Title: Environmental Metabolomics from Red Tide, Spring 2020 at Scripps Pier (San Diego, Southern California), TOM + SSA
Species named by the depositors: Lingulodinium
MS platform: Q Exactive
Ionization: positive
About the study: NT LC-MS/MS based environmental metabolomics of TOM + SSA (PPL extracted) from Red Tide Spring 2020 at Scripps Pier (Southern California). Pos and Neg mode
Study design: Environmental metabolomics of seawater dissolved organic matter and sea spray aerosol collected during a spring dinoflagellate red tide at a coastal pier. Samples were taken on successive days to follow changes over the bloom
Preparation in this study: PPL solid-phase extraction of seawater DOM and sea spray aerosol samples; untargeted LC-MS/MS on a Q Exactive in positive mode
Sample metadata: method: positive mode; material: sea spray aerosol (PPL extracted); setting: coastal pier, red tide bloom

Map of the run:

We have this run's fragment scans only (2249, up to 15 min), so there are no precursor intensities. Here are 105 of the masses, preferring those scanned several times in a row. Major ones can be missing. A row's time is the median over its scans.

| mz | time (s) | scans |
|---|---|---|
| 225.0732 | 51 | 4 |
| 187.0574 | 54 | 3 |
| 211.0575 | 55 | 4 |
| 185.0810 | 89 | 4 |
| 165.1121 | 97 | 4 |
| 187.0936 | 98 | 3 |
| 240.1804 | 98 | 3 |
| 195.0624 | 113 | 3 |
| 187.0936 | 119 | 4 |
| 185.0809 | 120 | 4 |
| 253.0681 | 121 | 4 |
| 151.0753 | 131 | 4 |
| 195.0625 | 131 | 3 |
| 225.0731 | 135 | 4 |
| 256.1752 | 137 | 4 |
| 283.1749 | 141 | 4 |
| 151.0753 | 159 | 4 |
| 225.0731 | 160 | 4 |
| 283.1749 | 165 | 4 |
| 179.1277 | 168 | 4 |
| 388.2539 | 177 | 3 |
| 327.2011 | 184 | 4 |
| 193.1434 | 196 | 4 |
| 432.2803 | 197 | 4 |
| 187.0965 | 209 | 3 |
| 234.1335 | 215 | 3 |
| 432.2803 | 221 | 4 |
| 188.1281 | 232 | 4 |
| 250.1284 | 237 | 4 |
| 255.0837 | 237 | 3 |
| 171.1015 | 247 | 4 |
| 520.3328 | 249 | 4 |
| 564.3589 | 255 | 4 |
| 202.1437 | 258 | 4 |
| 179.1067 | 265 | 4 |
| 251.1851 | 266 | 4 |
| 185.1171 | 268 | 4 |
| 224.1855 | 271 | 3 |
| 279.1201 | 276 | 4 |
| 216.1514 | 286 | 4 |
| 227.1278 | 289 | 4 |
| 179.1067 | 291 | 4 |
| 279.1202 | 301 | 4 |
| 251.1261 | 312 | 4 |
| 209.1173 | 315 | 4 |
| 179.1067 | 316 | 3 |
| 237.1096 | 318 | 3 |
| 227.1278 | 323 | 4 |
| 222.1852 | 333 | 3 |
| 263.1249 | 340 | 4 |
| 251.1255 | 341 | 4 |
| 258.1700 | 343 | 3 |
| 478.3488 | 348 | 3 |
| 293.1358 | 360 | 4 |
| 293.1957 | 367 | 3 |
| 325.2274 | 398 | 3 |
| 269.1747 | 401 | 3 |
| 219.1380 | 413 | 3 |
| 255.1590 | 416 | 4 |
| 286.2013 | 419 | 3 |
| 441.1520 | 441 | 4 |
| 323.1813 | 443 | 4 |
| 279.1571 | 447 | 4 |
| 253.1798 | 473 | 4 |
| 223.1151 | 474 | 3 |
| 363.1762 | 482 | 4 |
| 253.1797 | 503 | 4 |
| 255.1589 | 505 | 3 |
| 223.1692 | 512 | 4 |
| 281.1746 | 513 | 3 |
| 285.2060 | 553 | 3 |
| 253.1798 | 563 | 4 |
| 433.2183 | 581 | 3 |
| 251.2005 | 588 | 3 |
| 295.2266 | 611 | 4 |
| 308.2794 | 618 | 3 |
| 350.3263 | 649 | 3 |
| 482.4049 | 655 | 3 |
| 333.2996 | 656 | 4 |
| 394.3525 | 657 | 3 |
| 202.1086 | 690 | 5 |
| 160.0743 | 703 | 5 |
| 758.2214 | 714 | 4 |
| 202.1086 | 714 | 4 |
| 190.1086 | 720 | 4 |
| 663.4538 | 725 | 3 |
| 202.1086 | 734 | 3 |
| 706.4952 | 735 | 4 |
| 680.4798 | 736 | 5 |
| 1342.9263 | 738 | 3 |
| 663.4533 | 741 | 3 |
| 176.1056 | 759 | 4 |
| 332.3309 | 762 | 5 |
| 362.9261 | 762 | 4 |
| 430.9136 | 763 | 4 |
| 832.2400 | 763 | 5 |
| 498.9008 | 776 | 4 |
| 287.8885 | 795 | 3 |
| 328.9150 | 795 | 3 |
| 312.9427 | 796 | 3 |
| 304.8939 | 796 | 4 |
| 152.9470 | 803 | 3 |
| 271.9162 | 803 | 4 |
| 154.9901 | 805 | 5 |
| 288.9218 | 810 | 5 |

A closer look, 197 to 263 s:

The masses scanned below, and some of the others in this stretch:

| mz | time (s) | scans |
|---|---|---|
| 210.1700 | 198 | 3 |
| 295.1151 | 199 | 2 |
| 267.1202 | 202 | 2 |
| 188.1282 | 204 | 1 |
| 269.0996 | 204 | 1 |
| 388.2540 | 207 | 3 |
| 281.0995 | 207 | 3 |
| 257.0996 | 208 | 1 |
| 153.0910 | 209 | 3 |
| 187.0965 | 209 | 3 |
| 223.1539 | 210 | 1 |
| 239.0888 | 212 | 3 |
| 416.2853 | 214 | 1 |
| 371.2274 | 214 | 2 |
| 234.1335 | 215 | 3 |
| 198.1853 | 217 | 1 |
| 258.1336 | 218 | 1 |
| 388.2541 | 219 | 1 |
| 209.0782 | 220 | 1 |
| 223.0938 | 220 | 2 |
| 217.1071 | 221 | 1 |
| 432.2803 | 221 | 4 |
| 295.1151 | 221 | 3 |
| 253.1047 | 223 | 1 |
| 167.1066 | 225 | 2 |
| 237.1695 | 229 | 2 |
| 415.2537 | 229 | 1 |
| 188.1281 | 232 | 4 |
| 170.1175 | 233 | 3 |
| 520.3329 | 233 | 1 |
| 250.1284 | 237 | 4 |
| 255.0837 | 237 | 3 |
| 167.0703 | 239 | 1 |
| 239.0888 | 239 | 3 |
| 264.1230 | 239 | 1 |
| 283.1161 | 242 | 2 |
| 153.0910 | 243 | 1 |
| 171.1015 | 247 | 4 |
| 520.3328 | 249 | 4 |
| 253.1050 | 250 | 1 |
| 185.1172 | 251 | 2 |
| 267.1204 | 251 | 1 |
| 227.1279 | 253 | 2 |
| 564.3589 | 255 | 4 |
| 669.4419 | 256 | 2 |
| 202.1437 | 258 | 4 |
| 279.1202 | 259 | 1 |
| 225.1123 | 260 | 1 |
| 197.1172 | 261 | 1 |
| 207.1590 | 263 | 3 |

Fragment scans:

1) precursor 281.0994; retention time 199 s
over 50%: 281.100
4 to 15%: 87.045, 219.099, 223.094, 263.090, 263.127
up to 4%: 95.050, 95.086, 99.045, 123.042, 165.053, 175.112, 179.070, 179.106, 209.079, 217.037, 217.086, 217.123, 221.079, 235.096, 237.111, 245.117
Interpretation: C12H18NaO6+; most likely C12H18O6 as [M+Na]+. No structure assigned. (p = 0.79).
Peak formulas, by exact mass: 87.045 C4H7O2+ (loss of C8H11NaO4); 95.050 C6H7O+ (loss of C6H11NaO5); 95.086 C7H11+ (loss of C5H7NaO6); 99.045 C5H7O2+ (loss of C7H11NaO4); 123.042 C5H8NaO2+ (loss of C7H10O4); 165.053 C7H10NaO3+ (loss of C5H8O3); 179.106 C11H15O2+ (loss of CH3NaO4); 209.079 C9H14NaO4+ (loss of C3H4O2); 219.099 C11H16NaO3+ (loss of CH2O3); 221.079 C10H14NaO4+ (loss of C2H4O2); 223.094 C10H16NaO4+ (loss of C2H2O2); 237.111 C11H18NaO4+ (loss of CO2); 263.090 C12H16NaO5+ (loss of H2O); 281.100 C12H18NaO6+ precursor

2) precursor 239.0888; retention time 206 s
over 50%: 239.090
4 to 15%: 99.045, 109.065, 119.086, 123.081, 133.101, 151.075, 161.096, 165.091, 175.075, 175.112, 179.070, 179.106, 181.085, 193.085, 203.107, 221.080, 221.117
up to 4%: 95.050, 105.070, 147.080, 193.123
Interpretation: Tentative composition C10H16NaO5+. (p = 0.61).
Peak formulas, by exact mass: 95.050 C6H7O+ (loss of C4H9NaO4); 99.045 C5H7O2+ (loss of C5H9NaO3); 105.070 C8H9+; 109.065 C7H9O+ (loss of C3H7NaO4); 119.086 C9H11+; 147.080 C10H11O+; 151.075 C9H11O2+; 165.091 C10H13O2+; 179.070 C10H11O3+; 239.090 C10H16NaO5+ precursor

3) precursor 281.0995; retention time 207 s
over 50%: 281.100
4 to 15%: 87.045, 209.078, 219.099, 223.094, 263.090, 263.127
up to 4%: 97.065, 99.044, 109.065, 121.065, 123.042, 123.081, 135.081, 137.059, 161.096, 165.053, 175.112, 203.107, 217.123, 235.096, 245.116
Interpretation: C12H18NaO6+; most likely C12H18O6 as [M+Na]+. No structure assigned. (p = 0.79).
Peak formulas, by exact mass: 87.045 C4H7O2+ (loss of C8H11NaO4); 97.065 C6H9O+ (loss of C6H9NaO5); 99.044 C5H7O2+ (loss of C7H11NaO4); 109.065 C7H9O+ (loss of C5H9NaO5); 121.065 C8H9O+ (loss of C4H9NaO5); 123.042 C5H8NaO2+ (loss of C7H10O4); 161.096 C11H13O+; 165.053 C7H10NaO3+ (loss of C5H8O3); 209.078 C9H14NaO4+ (loss of C3H4O2); 219.099 C11H16NaO3+ (loss of CH2O3); 223.094 C10H16NaO4+ (loss of C2H2O2); 263.090 C12H16NaO5+ (loss of H2O); 281.100 C12H18NaO6+ precursor

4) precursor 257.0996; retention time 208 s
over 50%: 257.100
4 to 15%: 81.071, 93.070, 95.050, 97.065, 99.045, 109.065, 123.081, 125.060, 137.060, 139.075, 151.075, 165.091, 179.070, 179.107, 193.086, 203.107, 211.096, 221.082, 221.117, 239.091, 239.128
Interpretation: Ion formula C10H18NaO6+; adduct and structure open. Another ion of the same compound would help confirm this. (p = 0.91).
Peak formulas, by exact mass: 81.071 C6H9+ (loss of C4H9NaO6); 93.070 C7H9+; 95.050 C6H7O+; 97.065 C6H9O+ (loss of C4H9NaO5); 99.045 C5H7O2+ (loss of C5H11NaO4); 109.065 C7H9O+; 125.060 C7H9O2+; 137.060 C8H9O2+; 139.075 C8H11O2+; 151.075 C9H11O2+; 165.091 C10H13O2+; 179.070 C10H11O3+; 257.100 C10H18NaO6+ precursor

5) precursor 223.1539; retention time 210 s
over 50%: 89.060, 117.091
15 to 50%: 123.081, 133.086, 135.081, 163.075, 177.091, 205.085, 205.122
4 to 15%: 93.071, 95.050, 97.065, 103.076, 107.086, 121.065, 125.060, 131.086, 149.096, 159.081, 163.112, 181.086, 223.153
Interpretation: C10H23O5+; most likely C10H22O5 as [M+H]+. No structure assigned. The call may need more than this one scan. (p = 0.70).
Candidates for C10H22O5 [M+H]+, with the chance of each: 3,6,9,12-Tetraoxatetradecan-1-ol, CCOCCOCCOCCOCCO: 0.41; not listed: 0.59
Peak formulas, by exact mass: 89.060 C4H9O2+ (loss of C6H14O3); 93.071 C7H9+; 95.050 C6H7O+; 97.065 C6H9O+; 103.076 C5H11O2+ (loss of C5H12O3); 107.086 C8H11+; 117.091 C6H13O2+ (loss of C4H10O3); 121.065 C8H9O+; 125.060 C7H9O2+; 223.153 C10H23O5+ precursor

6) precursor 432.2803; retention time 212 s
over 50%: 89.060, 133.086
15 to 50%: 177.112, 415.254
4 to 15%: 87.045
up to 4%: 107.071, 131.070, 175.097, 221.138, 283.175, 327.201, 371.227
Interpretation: Likely Nonaethylene glycol, OCCOCCOCCOCCOCCOCCOCCOCCOCCO (C18H38O10, [M+NH4]+). (p = 0.88). Likely class: Organooxygen compounds.
Candidates for C18H38O10 [M+NH4]+, with the chance of each: Nonaethylene glycol, OCCOCCOCCOCCOCCOCCOCCOCCOCCO: 0.88; not listed: 0.12
Peak formulas, by exact mass: 87.045 C4H7O2+; 89.060 C4H9O2+ (*CCOCCO); 177.112 C8H17O4+ (*CCOCCOCCOCCO); 415.254 C18H39O10+ (loss of NH3)

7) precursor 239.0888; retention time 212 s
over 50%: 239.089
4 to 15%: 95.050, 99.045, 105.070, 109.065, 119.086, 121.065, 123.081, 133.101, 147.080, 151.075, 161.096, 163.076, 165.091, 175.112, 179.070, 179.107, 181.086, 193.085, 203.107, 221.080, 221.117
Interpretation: C10H16NaO5+; most likely C10H16O5 as [M+Na]+. No structure assigned. (p = 0.89).
Peak formulas, by exact mass: 95.050 C6H7O+ (loss of C4H9NaO4); 99.045 C5H7O2+ (loss of C5H9NaO3); 105.070 C8H9+; 109.065 C7H9O+ (loss of C3H7NaO4); 119.086 C9H11+; 121.065 C8H9O+; 147.080 C10H11O+; 151.075 C9H11O2+; 163.076 C10H11O2+; 165.091 C10H13O2+; 179.070 C10H11O3+; 181.086 C10H13O3+; 239.089 C10H16NaO5+ precursor

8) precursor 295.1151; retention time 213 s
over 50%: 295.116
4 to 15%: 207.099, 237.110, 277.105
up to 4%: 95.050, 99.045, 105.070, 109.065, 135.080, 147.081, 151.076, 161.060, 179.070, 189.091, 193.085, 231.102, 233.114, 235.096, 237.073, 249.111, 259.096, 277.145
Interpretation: C13H20NaO6+; most likely C13H20O6 as [M+Na]+. No structure assigned. (p = 0.81).
Peak formulas, by exact mass: 95.050 C6H7O+; 99.045 C5H7O2+ (loss of C8H13NaO4); 105.070 C8H9+ (loss of C5H11NaO6); 109.065 C7H9O+ (loss of C6H11NaO5); 147.081 C10H11O+; 151.076 C9H11O2+ (loss of C4H9NaO4); 161.060 C10H9O2+; 179.070 C10H11O3+; 189.091 C12H13O2+; 207.099 C10H16NaO3+ (loss of C3H4O3); 233.114 C12H18NaO3+ (loss of CH2O3); 237.073 C10H14NaO5+ (loss of C3H6O); 237.110 C11H18NaO4+ (loss of C2H2O2); 249.111 C12H18NaO4+ (loss of CH2O2); 277.105 C13H18NaO5+ (loss of H2O); 295.116 C13H20NaO6+ precursor

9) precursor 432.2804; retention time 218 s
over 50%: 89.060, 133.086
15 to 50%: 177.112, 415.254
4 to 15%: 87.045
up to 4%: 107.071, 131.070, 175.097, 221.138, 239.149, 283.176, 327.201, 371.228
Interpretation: Likely Nonaethylene glycol, OCCOCCOCCOCCOCCOCCOCCOCCOCCO (C18H38O10, [M+NH4]+). (p = 0.88). Likely class: Organooxygen compounds.
Candidates for C18H38O10 [M+NH4]+, with the chance of each: Nonaethylene glycol, OCCOCCOCCOCCOCCOCCOCCOCCOCCO: 0.88; not listed: 0.12
Peak formulas, by exact mass: 87.045 C4H7O2+; 89.060 C4H9O2+ (*CCOCCO); 177.112 C8H17O4+ (*CCOCCOCCOCCO); 415.254 C18H39O10+ (loss of NH3)

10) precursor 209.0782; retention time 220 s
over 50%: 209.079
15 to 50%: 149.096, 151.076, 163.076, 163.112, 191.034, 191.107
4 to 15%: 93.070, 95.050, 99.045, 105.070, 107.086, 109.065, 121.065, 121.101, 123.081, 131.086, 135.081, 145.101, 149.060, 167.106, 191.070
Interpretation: C9H14NaO4+; most likely C9H14O4 as [M+Na]+. No structure assigned. Another ion of the same compound would help confirm this. (p = 0.80).
Peak formulas, by exact mass: 93.070 C7H9+ (loss of C2H5NaO4); 95.050 C6H7O+ (loss of C3H7NaO3); 99.045 C5H7O2+ (loss of C4H7NaO2); 105.070 C8H9+; 107.086 C8H11+ (loss of CH3NaO4); 109.065 C7H9O+ (loss of C2H5NaO3); 121.065 C8H9O+; 149.060 C9H9O2+; 151.076 C9H11O2+; 209.079 C9H14NaO4+ precursor

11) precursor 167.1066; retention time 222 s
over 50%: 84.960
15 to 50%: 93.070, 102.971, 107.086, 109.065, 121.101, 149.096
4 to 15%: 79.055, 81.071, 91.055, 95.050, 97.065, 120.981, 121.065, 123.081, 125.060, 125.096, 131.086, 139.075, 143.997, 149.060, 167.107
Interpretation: C10H15O2+; most likely C10H14O2 as [M+H]+. No structure assigned.

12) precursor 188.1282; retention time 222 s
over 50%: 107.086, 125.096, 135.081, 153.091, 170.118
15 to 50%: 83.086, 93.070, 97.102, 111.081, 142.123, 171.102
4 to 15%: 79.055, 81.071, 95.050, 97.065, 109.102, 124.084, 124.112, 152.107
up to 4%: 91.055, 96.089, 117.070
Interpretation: [M+H]+ of C9H17NO3; best candidate, uncertain: 9-amino-9-oxononanoic acid, NC(=O)CCCCCCCC(=O)O. (p = 0.52). Likely class: Fatty Acyls.
Candidates for C9H17NO3 [M+H]+, with the chance of each: 9-amino-9-oxononanoic acid, NC(=O)CCCCCCCC(=O)O: 0.52; 8-amino-7-oxononanoic acid, CC(N)C(=O)CCCCCC(=O)O: 0.07; 8-amino-2-methyl-8-oxooctanoic acid, CC(CCCCCC(N)=O)C(=O)O: 0.05; not listed: 0.36
Peak formulas, by exact mass: 79.055 C6H7+; 81.071 C6H9+ (loss of C3H9NO3); 83.086 C6H11+ (loss of C3H7NO3); 93.070 C7H9+; 95.050 C6H7O+; 97.065 C6H9O+ (loss of C3H9NO2); 97.102 C7H13+ (loss of C2H5NO3); 107.086 C8H11+; 109.102 C8H13+ (loss of CH5NO3); 111.081 C7H11O+ (loss of C2H7NO2); 124.112 C8H14N+ (loss of CH2O2 + H2O); 125.096 C8H13O+ (loss of CH5NO2); 142.123 C8H16NO+ (loss of CH2O2); 152.107 C9H14NO+ (loss of 2 H2O); 153.091 C9H13O2+ (loss of H2O + NH3); 170.118 C9H16NO2+ (loss of H2O); 171.102 C9H15O3+ (loss of NH3)

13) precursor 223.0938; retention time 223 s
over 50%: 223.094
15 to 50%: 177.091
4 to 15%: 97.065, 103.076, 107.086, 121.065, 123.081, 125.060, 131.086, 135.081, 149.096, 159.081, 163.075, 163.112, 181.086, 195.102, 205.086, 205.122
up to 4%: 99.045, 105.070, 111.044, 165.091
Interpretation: C10H16NaO4+; most likely C10H16O4 as [M+Na]+. No structure assigned. (p = 0.85).
Candidates for C10H16O4 [M+Na]+, with the chance of each: Camphoric acid, CC1(C(=O)O)CCC(C(=O)O)C1(C)C: 0.09; not listed: 0.91
Peak formulas, by exact mass: 97.065 C6H9O+ (loss of C4H7NaO3); 99.045 C5H7O2+ (loss of C5H9NaO2); 103.076 C5H11O2+ (loss of C5H5NaO2); 105.070 C8H9+; 107.086 C8H11+ (loss of C2H5NaO4); 111.044 C6H7O2+ (loss of C4H9NaO2); 121.065 C8H9O+; 125.060 C7H9O2+ (loss of C3H7NaO2); 131.086 C10H11+; 149.096 C10H13O+; 163.075 C10H11O2+; 165.091 C10H13O2+; 181.086 C10H13O3+; 223.094 C10H16NaO4+ precursor

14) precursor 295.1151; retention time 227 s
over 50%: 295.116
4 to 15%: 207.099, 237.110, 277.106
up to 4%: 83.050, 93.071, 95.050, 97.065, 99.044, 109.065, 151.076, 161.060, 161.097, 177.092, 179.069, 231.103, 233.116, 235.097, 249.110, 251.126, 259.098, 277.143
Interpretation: C13H20NaO6+; most likely C13H20O6 as [M+Na]+. No structure assigned. (p = 0.77).
Peak formulas, by exact mass: 83.050 C5H7O+; 93.071 C7H9+; 95.050 C6H7O+; 97.065 C6H9O+ (loss of C7H11NaO5); 99.044 C5H7O2+ (loss of C8H13NaO4); 109.065 C7H9O+ (loss of C6H11NaO5); 151.076 C9H11O2+ (loss of C4H9NaO4); 161.060 C10H9O2+; 161.097 C11H13O+; 177.092 C11H13O2+; 207.099 C10H16NaO3+ (loss of C3H4O3); 233.116 C12H18NaO3+ (loss of CH2O3); 235.097 C13H15O4+; 237.110 C11H18NaO4+ (loss of C2H2O2); 249.110 C12H18NaO4+ (loss of CH2O2); 251.126 C12H20NaO4+ (loss of CO2); 295.116 C13H20NaO6+ precursor

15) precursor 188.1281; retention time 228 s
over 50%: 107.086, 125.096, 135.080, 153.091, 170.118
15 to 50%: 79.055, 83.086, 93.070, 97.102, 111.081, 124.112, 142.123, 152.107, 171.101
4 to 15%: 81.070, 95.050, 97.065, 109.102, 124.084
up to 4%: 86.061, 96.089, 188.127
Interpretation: [M+H]+ of C9H17NO3; best candidate, uncertain: 9-amino-9-oxononanoic acid, NC(=O)CCCCCCCC(=O)O. (p = 0.52). Likely class: Fatty Acyls.
Candidates for C9H17NO3 [M+H]+, with the chance of each: 9-amino-9-oxononanoic acid, NC(=O)CCCCCCCC(=O)O: 0.52; 8-amino-7-oxononanoic acid, CC(N)C(=O)CCCCCC(=O)O: 0.07; 8-amino-2-methyl-8-oxooctanoic acid, CC(CCCCCC(N)=O)C(=O)O: 0.05; not listed: 0.36
Peak formulas, by exact mass: 79.055 C6H7+; 81.070 C6H9+ (loss of C3H9NO3); 83.086 C6H11+ (loss of C3H7NO3); 93.070 C7H9+; 95.050 C6H7O+; 97.065 C6H9O+ (loss of C3H9NO2); 97.102 C7H13+ (loss of C2H5NO3); 107.086 C8H11+; 109.102 C8H13+ (loss of CH5NO3); 111.081 C7H11O+ (loss of C2H7NO2); 124.112 C8H14N+ (loss of CH2O2 + H2O); 125.096 C8H13O+ (loss of CH5NO2); 142.123 C8H16NO+ (loss of CH2O2); 152.107 C9H14NO+ (loss of 2 H2O); 153.091 C9H13O2+ (loss of H2O + NH3); 170.118 C9H16NO2+ (loss of H2O); 171.101 C9H15O3+ (loss of NH3); 188.127 C9H18NO3+ precursor

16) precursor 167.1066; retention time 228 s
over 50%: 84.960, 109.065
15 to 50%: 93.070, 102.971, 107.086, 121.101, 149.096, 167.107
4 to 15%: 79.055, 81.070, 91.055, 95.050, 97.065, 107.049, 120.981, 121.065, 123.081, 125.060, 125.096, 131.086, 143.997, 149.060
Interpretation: C10H15O2+; most likely C10H14O2 as [M+H]+. No structure assigned. (p = 0.84).
Peak formulas, by exact mass: 79.055 C6H7+ (loss of C4H8O2); 81.070 C6H9+ (loss of C4H6O2); 91.055 C7H7+ (loss of C3H8O2); 93.070 C7H9+ (loss of C3H6O2); 95.050 C6H7O+ (loss of C4H8O); 97.065 C6H9O+ (loss of C4H6O); 107.049 C7H7O+ (loss of C3H8O); 107.086 C8H11+ (loss of C2H4O2); 109.065 C7H9O+ (loss of C3H6O); 121.065 C8H9O+ (loss of C2H6O); 125.060 C7H9O2+ (loss of C3H6); 125.096 C8H13O+ (loss of C2H2O); 131.086 C10H11+ (loss of 2 H2O); 149.096 C10H13O+ (loss of H2O); 167.107 C10H15O2+ precursor

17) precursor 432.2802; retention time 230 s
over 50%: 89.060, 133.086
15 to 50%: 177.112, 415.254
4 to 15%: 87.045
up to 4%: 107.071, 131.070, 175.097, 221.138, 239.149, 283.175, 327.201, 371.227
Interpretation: Likely Nonaethylene glycol, OCCOCCOCCOCCOCCOCCOCCOCCOCCO (C18H38O10, [M+NH4]+). (p = 0.88). Likely class: Organooxygen compounds.
Candidates for C18H38O10 [M+NH4]+, with the chance of each: Nonaethylene glycol, OCCOCCOCCOCCOCCOCCOCCOCCOCCO: 0.88; not listed: 0.12
Peak formulas, by exact mass: 87.045 C4H7O2+; 89.060 C4H9O2+ (*CCOCCO); 177.112 C8H17O4+ (*CCOCCOCCOCCO); 415.254 C18H39O10+ (loss of NH3)

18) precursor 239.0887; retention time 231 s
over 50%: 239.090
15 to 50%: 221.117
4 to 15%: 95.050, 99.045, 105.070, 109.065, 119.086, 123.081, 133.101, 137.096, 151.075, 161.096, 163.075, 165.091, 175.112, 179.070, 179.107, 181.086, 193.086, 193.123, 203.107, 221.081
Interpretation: C10H16NaO5+; most likely C10H16O5 as [M+Na]+. No structure assigned. This scan alone may not settle the call. (p = 0.84).
Peak formulas, by exact mass: 95.050 C6H7O+ (loss of C4H9NaO4); 99.045 C5H7O2+ (loss of C5H9NaO3); 105.070 C8H9+; 109.065 C7H9O+ (loss of C3H7NaO4); 119.086 C9H11+; 137.096 C9H13O+ (loss of CH3NaO4); 151.075 C9H11O2+; 163.075 C10H11O2+; 165.091 C10H13O2+; 179.070 C10H11O3+; 181.086 C10H13O3+; 239.090 C10H16NaO5+ precursor

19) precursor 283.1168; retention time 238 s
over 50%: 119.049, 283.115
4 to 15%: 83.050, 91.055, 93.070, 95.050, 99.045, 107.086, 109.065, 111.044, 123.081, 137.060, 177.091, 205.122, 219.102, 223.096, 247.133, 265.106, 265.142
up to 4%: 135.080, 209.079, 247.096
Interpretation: Neutral losses: H2O to 265.106. Formula candidates: C14H19O6+, score 0.72. If right, neutral C14H18O6, [M+H]+. If C14H19O6+: peaks explained: 219.102 C13H15O3+, 205.122 C13H17O2+, 177.091 C11H13O2+, 137.060 C8H9O2+, 119.049 C8H7O+, 111.044 C6H7O2+, 109.065 C7H9O+, 107.086 C8H11+, 99.045 C5H7O2+, 95.050 C6H7O+, 93.070 C7H9+, 91.055 C7H7+, 83.050 C5H7O+. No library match.

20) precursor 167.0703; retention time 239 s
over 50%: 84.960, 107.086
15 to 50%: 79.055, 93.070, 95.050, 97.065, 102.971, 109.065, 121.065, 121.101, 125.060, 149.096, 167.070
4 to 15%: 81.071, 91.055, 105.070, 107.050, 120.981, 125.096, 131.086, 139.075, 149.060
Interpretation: C9H11O3+; most likely C9H10O3 as [M+H]+. No structure assigned. (p = 0.82).
Peak formulas, by exact mass: 79.055 C6H7+ (loss of C3H4O3); 81.071 C6H9+ (loss of C3H2O3); 91.055 C7H7+ (loss of C2H4O3); 93.070 C7H9+ (loss of C2H2O3); 95.050 C6H7O+ (loss of C3H4O2); 97.065 C6H9O+ (loss of C3H2O2); 105.070 C8H9+ (loss of CH2O3); 107.050 C7H7O+ (loss of C2H4O2); 109.065 C7H9O+ (loss of C2H2O2); 121.065 C8H9O+ (loss of CH2O2); 125.060 C7H9O2+ (loss of C2H2O); 139.075 C8H11O2+ (loss of CO); 149.060 C9H9O2+ (loss of H2O); 167.070 C9H11O3+ precursor

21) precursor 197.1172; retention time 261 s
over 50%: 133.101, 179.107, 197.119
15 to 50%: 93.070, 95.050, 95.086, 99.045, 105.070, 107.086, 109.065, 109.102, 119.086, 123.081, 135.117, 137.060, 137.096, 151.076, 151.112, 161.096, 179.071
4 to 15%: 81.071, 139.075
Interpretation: [M+H]+ of C11H16O3; probably Loliolide, CC1(C)CC(O)CC2(C)OC(=O)C=C12 or a near isomer. (p = 0.78). Likely class: Benzofurans.
Candidates for C11H16O3 [M+H]+, with the chance of each: Loliolide, CC1(C)CC(O)CC2(C)OC(=O)C=C12: 0.41; not listed: 0.59
Peak formulas, by exact mass: 81.071 C6H9+ (loss of C5H8O3); 93.070 C7H9+ (loss of C4H8O3); 95.050 C6H7O+ (loss of C5H10O2); 95.086 C7H11+ (loss of C4H6O3); 99.045 C5H7O2+ (loss of C6H10O); 105.070 C8H9+ (loss of C3H8O3); 107.086 C8H11+ (loss of C3H6O3); 109.065 C7H9O+ (loss of C4H8O2); 109.102 C8H13+ (loss of C3H4O3); 119.086 C9H11+ (loss of C2H6O3); 135.117 C10H15+ (loss of CH2O3); 137.060 C8H9O2+ (loss of C3H8O); 137.096 C9H13O+ (loss of C2H4O2); 139.075 C8H11O2+ (loss of C3H6O); 151.076 C9H11O2+ (loss of C2H6O); 151.112 C10H15O+ (loss of CH2O2); 161.096 C11H13O+ (loss of 2 H2O); 179.107 C11H15O2+ (loss of H2O); 197.119 C11H17O3+ precursor

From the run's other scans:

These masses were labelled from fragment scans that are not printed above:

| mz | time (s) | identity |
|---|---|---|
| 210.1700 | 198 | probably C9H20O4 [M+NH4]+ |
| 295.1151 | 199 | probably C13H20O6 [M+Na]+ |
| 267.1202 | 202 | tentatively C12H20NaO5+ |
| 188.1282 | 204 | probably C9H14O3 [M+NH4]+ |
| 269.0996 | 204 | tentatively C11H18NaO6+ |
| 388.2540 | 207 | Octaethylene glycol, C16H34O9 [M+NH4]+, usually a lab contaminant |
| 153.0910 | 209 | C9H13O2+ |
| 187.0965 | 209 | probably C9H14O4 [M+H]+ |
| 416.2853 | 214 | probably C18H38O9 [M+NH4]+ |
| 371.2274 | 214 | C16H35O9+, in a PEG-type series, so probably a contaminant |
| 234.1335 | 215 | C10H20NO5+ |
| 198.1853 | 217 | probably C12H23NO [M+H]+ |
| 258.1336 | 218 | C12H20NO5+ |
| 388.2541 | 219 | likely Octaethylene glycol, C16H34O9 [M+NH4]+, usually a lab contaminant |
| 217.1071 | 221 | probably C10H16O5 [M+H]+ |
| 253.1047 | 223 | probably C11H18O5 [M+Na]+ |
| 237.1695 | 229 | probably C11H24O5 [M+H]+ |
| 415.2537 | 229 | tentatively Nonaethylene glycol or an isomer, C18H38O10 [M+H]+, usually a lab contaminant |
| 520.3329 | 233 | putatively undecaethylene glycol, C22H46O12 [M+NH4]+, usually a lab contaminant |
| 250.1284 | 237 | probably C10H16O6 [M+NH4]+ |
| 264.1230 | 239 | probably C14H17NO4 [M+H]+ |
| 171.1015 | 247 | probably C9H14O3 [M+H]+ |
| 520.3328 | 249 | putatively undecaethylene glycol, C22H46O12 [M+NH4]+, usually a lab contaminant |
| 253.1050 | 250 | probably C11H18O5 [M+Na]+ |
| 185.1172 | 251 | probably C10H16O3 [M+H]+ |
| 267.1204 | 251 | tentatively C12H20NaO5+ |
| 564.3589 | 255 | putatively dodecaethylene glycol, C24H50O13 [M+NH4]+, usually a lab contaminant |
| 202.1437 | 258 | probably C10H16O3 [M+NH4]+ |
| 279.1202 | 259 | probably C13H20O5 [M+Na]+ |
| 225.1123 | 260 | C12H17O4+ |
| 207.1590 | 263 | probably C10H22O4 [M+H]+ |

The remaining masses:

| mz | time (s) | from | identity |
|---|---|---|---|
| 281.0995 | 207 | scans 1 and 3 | probably C12H18O6 [M+Na]+ |
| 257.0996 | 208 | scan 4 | probably C10H18NaO6+ |
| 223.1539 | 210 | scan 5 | probably C10H22O5 [M+H]+ |
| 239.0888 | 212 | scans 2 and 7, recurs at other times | probably C10H16O5 [M+Na]+ (perhaps background, or a peak's tail) |
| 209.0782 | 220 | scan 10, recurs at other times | probably C9H14O4 [M+Na]+ (perhaps background, or a peak's tail) |
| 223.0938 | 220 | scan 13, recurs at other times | probably C10H16O4 [M+Na]+ (perhaps background, or a peak's tail) |
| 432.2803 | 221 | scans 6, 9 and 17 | likely Nonaethylene glycol, C18H38O10 [M+NH4]+, usually a lab contaminant |
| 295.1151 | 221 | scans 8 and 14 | probably C13H20O6 [M+Na]+ |
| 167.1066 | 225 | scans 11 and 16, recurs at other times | probably C10H14O2 [M+H]+ (perhaps background, or a peak's tail) |
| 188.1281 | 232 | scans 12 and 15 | tentatively 9-amino-9-oxononanoic acid, C9H17NO3 [M+H]+ |
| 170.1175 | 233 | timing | probably [M+H-H2O]+ of the molecule that gives 188.1281 (tentatively 9-amino-9-oxononanoic acid) |
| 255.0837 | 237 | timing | probably [M+Na]+ of the molecule that gives 250.1284 (C10H16O6) |
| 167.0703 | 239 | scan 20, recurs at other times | probably C9H10O3 [M+H]+ (perhaps background, or a peak's tail) |
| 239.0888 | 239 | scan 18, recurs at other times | probably C10H16O5 [M+Na]+ (perhaps background, or a peak's tail) |
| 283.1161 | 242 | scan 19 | no label |
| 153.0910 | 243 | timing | probably [M+H-H2O]+ of the molecule that gives 171.1015 (C9H14O3) |
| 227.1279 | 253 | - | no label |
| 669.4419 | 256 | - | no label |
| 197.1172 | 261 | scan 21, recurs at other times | likely Loliolide or an isomer, C11H16O3 [M+H]+ (perhaps background, or a peak's tail) |

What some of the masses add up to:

- At 232 s, 2 masses probably come from one molecule, tentatively 9-amino-9-oxononanoic acid (C9H17NO3): 188.1281 [M+H]+ and 170.1175 [M+H-H2O]+.
- At 237 s, 2 masses probably come from one molecule, C10H16O6: 250.1284 [M+NH4]+ and 255.0837 [M+Na]+.
- At 247 s, 2 masses probably come from one molecule, C9H14O3: 171.1015 [M+H]+ and 153.0910 [M+H-H2O]+.